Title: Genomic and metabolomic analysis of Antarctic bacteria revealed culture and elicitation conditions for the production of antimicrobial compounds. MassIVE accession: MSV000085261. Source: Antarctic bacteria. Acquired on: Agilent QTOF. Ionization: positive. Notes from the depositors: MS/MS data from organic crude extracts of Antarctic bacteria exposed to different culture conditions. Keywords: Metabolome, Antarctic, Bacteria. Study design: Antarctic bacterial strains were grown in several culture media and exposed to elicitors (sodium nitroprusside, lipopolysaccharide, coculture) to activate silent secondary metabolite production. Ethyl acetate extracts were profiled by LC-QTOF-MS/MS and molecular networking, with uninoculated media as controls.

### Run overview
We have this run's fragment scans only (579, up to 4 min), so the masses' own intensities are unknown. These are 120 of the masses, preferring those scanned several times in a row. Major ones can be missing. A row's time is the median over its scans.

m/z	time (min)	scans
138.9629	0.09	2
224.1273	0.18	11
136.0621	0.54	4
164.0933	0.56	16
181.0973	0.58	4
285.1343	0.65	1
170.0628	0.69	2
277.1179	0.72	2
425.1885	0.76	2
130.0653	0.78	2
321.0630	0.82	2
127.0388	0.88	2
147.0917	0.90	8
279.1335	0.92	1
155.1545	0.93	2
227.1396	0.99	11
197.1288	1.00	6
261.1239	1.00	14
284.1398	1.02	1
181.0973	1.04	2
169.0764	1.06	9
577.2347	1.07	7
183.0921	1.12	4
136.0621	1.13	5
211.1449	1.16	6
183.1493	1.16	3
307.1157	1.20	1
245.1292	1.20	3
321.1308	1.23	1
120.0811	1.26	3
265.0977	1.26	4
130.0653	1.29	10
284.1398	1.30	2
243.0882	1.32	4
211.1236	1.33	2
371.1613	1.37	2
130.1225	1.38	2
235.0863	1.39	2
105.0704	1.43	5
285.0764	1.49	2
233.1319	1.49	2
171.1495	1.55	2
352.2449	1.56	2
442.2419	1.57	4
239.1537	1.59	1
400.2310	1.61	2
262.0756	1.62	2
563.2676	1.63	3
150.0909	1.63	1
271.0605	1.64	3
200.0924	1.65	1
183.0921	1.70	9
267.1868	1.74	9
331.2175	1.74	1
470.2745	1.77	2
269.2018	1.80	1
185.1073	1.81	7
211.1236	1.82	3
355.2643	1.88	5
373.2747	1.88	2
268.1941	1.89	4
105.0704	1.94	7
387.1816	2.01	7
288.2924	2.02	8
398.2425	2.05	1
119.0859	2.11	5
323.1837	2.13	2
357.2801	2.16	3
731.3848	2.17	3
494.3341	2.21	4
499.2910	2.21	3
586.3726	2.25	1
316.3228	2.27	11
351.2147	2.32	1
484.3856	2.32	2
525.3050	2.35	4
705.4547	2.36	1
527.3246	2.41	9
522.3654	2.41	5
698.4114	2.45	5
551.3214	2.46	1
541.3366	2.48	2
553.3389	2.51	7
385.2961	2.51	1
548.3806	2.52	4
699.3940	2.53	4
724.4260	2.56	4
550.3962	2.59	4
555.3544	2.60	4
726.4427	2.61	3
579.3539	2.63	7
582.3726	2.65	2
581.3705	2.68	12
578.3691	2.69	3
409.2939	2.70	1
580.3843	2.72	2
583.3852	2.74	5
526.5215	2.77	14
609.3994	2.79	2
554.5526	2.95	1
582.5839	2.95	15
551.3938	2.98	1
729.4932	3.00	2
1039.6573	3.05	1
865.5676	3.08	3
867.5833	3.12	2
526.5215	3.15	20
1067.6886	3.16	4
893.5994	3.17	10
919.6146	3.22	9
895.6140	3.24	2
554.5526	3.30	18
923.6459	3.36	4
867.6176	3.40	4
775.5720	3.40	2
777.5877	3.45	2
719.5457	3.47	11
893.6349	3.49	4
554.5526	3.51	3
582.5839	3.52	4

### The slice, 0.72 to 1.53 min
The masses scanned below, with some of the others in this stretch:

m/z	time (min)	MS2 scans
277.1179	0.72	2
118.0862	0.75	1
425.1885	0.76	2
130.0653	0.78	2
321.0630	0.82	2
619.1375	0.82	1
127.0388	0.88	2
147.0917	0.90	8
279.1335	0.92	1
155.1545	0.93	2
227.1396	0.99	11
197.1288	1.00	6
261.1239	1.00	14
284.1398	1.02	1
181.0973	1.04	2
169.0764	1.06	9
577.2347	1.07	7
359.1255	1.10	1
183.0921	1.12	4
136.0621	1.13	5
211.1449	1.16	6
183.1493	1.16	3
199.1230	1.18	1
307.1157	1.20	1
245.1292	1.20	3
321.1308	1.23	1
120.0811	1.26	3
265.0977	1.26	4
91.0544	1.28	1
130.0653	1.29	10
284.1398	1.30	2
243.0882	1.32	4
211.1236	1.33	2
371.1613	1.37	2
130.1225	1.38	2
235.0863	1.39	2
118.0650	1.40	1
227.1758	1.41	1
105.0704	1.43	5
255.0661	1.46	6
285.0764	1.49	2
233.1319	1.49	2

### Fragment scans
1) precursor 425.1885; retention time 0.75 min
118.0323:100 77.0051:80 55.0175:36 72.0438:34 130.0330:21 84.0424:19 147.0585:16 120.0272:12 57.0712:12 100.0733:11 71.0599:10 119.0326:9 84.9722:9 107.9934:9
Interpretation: Low-mass fragments fit 72.0438 C3H6NO+, 71.0599 C3H7N2+, 57.0712 C4H9+, 55.0175 C3H3O+. No formula scored well. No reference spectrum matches.

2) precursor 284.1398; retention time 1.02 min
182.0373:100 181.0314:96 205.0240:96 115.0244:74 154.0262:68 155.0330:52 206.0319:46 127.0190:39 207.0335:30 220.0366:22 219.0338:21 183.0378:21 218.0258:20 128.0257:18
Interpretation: Ion formula C16H18N3O2+; adduct and structure open. This scan alone may not settle the call. Some main peaks are unassigned, so the spectrum may be mixed.

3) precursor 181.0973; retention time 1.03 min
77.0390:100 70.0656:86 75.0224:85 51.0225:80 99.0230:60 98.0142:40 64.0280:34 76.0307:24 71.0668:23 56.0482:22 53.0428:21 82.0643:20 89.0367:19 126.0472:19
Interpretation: Best ion formula, uncertain: C9H13N2O2+. This scan alone may not settle the call.
Annotated peaks:
89.0367: C7H5+ (C2H8N2O2 lost)
82.0643: C5H8N+ (C4H5NO2 lost)
77.0390: C6H5+
70.0656: C4H8N+
56.0482: C3H6N+
51.0225: C4H3+

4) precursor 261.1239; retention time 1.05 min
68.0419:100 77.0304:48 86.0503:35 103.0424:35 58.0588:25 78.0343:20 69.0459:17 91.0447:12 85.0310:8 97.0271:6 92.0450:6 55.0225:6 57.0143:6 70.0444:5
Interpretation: Best ion formula, uncertain: C14H17N2O3+. This scan alone may not settle the call. Some main peaks are unassigned, so the spectrum may be mixed.

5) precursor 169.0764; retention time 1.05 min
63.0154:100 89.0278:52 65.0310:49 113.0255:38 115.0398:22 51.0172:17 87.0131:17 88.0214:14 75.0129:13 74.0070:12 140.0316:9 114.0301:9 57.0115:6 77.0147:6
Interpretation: Ion formula C11H9N2+; adduct and structure open. This scan alone may not settle the call. Some main peaks are unassigned, so the spectrum may be mixed.

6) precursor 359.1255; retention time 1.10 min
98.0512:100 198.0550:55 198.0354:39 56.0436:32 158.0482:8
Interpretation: Best ion formula, uncertain: C22H16N4Na+. This ion alone may not settle the call. Some main peaks are unassigned, so the spectrum may be mixed.

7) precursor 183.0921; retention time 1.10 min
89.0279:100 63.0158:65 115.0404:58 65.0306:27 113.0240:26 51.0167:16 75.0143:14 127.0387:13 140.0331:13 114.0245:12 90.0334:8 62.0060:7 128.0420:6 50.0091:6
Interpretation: Best ion formula, uncertain: C12H11N2+. This scan alone may not settle the call. Some main peaks are unassigned, so the spectrum may be mixed.

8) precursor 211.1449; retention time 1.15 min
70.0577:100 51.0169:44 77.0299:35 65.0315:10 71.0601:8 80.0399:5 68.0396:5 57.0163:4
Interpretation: Best ion formula, uncertain: C11H19N2O2+. This scan alone may not settle the call. Some main peaks are unassigned, so the spectrum may be mixed.

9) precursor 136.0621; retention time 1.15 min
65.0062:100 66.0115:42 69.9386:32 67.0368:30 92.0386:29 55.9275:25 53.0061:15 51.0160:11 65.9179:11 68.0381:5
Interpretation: Best ion formula, uncertain: C5H6N5+. This scan alone may not settle the call. Some main peaks are unassigned, so the spectrum may be mixed.

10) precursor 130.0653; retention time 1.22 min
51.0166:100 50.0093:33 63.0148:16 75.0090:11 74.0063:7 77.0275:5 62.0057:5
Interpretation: Best ion formula, uncertain: C9H8N+. Some main peaks are unassigned, so the spectrum may be mixed.

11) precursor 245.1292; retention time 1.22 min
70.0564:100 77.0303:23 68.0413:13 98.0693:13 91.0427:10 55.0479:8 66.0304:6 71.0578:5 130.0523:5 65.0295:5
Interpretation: Best ion formula, uncertain: C14H17N2O2+. This scan alone may not settle the call. Some main peaks are unassigned, so the spectrum may be mixed.

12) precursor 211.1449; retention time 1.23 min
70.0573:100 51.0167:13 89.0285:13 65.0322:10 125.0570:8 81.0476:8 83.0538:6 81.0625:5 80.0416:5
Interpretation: Best ion formula, uncertain: C11H19N2O2+. This scan alone may not settle the call. Some main peaks are unassigned, so the spectrum may be mixed.

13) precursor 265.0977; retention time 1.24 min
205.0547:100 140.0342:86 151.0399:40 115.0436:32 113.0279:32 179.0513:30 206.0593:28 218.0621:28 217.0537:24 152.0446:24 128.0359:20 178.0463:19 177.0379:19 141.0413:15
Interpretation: Best ion formula, uncertain: C16H13N2O2+. This scan alone may not settle the call. Some main peaks are unassigned, so the spectrum may be mixed.

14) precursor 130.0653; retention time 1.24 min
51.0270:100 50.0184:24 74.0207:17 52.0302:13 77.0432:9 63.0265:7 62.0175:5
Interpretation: Ion formula C9H8N+; adduct and structure open. Some main peaks are unassigned, so the spectrum may be mixed.

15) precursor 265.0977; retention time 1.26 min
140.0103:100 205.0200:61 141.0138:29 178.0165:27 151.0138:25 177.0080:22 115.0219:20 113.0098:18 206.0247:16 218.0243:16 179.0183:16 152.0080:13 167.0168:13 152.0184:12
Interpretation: Best ion formula, uncertain: C16H13N2O2+. This scan alone may not settle the call. Some main peaks are unassigned, so the spectrum may be mixed.

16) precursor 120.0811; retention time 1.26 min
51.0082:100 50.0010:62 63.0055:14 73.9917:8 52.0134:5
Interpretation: Ion formula C8H10N+; adduct and structure open. This scan alone may not settle the call. Some main peaks are unassigned, so the spectrum may be mixed.

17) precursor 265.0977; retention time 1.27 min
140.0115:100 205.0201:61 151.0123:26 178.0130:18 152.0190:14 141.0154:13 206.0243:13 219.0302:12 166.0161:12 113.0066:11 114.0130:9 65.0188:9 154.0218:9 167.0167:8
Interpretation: Best ion formula, uncertain: C16H13N2O2+. This scan alone may not settle the call. Some main peaks are unassigned, so the spectrum may be mixed.

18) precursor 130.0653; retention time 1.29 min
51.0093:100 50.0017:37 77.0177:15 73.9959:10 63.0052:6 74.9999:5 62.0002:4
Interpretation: Likely Quinoline, c1ccc2ncccc2c1 (C9H7N, [M+H]+).
Chance of each structure for C9H7N [M+H]+:
Quinoline, c1ccc2ncccc2c1: 74%
Isoquinoline, c1ccc2cnccc2c1: 6%
something else: 20%
Annotated peaks:
50.0017: C3N+ (C6H8 lost)

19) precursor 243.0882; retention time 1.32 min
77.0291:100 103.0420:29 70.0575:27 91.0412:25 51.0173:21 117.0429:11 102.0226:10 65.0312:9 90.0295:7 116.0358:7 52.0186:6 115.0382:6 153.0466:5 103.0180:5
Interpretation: Ion formula C12H11N4O2+; adduct and structure open. This scan alone may not settle the call. Some main peaks are unassigned, so the spectrum may be mixed.

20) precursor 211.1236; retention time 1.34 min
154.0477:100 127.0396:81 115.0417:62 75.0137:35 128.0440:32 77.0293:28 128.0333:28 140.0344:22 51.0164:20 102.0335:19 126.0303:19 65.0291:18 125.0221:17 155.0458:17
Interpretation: Best ion formula, uncertain: C14H15N2+. This scan alone may not settle the call. Some main peaks are unassigned, so the spectrum may be mixed.

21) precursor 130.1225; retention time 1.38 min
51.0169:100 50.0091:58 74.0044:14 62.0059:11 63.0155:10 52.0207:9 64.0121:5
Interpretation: Best ion formula, uncertain: C7H16NO+. Some main peaks are unassigned, so the spectrum may be mixed.

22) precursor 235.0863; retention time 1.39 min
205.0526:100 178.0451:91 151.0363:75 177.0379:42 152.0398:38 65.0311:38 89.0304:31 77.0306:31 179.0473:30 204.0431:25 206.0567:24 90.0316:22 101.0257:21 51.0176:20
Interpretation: Ion formula C15H11N2O+; adduct and structure open. This scan alone may not settle the call. Some main peaks are unassigned, so the spectrum may be mixed.

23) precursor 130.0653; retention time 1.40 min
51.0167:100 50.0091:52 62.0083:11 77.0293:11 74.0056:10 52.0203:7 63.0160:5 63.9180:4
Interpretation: Best ion formula, uncertain: C9H8N+. Some main peaks are unassigned, so the spectrum may be mixed.

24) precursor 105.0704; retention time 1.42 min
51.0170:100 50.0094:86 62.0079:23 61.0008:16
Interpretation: Ion formula C8H9+; adduct and structure open. Some main peaks are unassigned, so the spectrum may be mixed.

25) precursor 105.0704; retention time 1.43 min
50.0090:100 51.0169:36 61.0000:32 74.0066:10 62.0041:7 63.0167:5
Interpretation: Ion formula C8H9+; adduct and structure open. Some main peaks are unassigned, so the spectrum may be mixed.

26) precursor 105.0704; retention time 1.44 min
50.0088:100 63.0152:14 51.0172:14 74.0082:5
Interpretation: Ion formula C8H9+; adduct and structure open. Some main peaks are unassigned, so the spectrum may be mixed.

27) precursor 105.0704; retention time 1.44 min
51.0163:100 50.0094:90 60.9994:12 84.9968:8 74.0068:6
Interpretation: Ion formula C8H9+; adduct and structure open. Some main peaks are unassigned, so the spectrum may be mixed.

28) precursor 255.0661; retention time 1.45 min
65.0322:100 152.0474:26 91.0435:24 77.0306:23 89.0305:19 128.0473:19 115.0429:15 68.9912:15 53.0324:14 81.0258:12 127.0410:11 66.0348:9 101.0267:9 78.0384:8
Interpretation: Best ion formula, uncertain: C15H11O4+. This scan alone may not settle the call. Some main peaks are unassigned, so the spectrum may be mixed.

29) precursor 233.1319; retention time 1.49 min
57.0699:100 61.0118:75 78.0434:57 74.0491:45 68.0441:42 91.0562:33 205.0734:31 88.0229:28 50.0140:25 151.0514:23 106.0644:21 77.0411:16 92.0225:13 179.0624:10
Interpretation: Low-mass fragments fit 57.0699 C4H9+. Tentative formulas, best first: C10H21N2O2S+, score 0.08. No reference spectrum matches.

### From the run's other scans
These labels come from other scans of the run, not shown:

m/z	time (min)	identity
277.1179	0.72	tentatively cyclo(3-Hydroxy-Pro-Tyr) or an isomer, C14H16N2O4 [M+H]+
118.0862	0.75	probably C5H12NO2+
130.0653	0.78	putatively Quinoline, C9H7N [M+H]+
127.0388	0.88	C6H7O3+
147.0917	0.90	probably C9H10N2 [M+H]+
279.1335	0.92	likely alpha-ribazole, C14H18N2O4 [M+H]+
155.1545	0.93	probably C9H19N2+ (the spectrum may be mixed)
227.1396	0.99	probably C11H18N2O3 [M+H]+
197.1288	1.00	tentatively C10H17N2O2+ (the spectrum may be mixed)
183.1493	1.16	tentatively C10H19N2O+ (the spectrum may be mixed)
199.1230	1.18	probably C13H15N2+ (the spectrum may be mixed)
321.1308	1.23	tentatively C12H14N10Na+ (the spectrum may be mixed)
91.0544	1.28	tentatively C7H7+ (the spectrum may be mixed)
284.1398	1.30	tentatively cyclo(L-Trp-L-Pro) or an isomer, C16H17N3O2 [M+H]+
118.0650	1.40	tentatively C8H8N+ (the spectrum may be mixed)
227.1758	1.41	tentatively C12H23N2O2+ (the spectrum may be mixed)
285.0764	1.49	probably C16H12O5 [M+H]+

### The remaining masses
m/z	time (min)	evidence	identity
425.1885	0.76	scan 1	unlabelled
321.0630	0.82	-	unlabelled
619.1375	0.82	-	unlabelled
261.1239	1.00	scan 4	tentatively C14H17N2O3+ (the spectrum may be mixed)
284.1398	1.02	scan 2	probably C16H18N3O2+ (the spectrum may be mixed)
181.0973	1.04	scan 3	tentatively C9H13N2O2+
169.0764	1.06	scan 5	probably C11H9N2+ (the spectrum may be mixed)
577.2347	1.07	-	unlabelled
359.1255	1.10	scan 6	tentatively C22H16N4Na+ (the spectrum may be mixed)
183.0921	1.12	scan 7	tentatively C12H11N2+ (the spectrum may be mixed)
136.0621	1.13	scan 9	tentatively C5H6N5+ (the spectrum may be mixed)
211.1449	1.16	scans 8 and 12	tentatively C11H19N2O2+ (the spectrum may be mixed)
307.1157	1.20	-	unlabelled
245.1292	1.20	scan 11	tentatively C14H17N2O2+ (the spectrum may be mixed)
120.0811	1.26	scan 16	probably C8H10N+ (the spectrum may be mixed)
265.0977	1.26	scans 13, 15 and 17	tentatively C16H13N2O2+ (the spectrum may be mixed)
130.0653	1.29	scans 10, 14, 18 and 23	likely Quinoline, C9H7N [M+H]+
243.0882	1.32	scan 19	probably C12H11N4O2+ (the spectrum may be mixed)
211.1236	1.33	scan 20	tentatively C14H15N2+ (the spectrum may be mixed)
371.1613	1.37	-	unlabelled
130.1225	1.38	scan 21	tentatively C7H16NO+ (the spectrum may be mixed)
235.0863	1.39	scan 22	probably C15H11N2O+ (the spectrum may be mixed)
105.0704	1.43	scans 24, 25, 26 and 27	probably C8H9+ (the spectrum may be mixed)
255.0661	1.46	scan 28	tentatively C15H11O4+ (the spectrum may be mixed)
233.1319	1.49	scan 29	unlabelled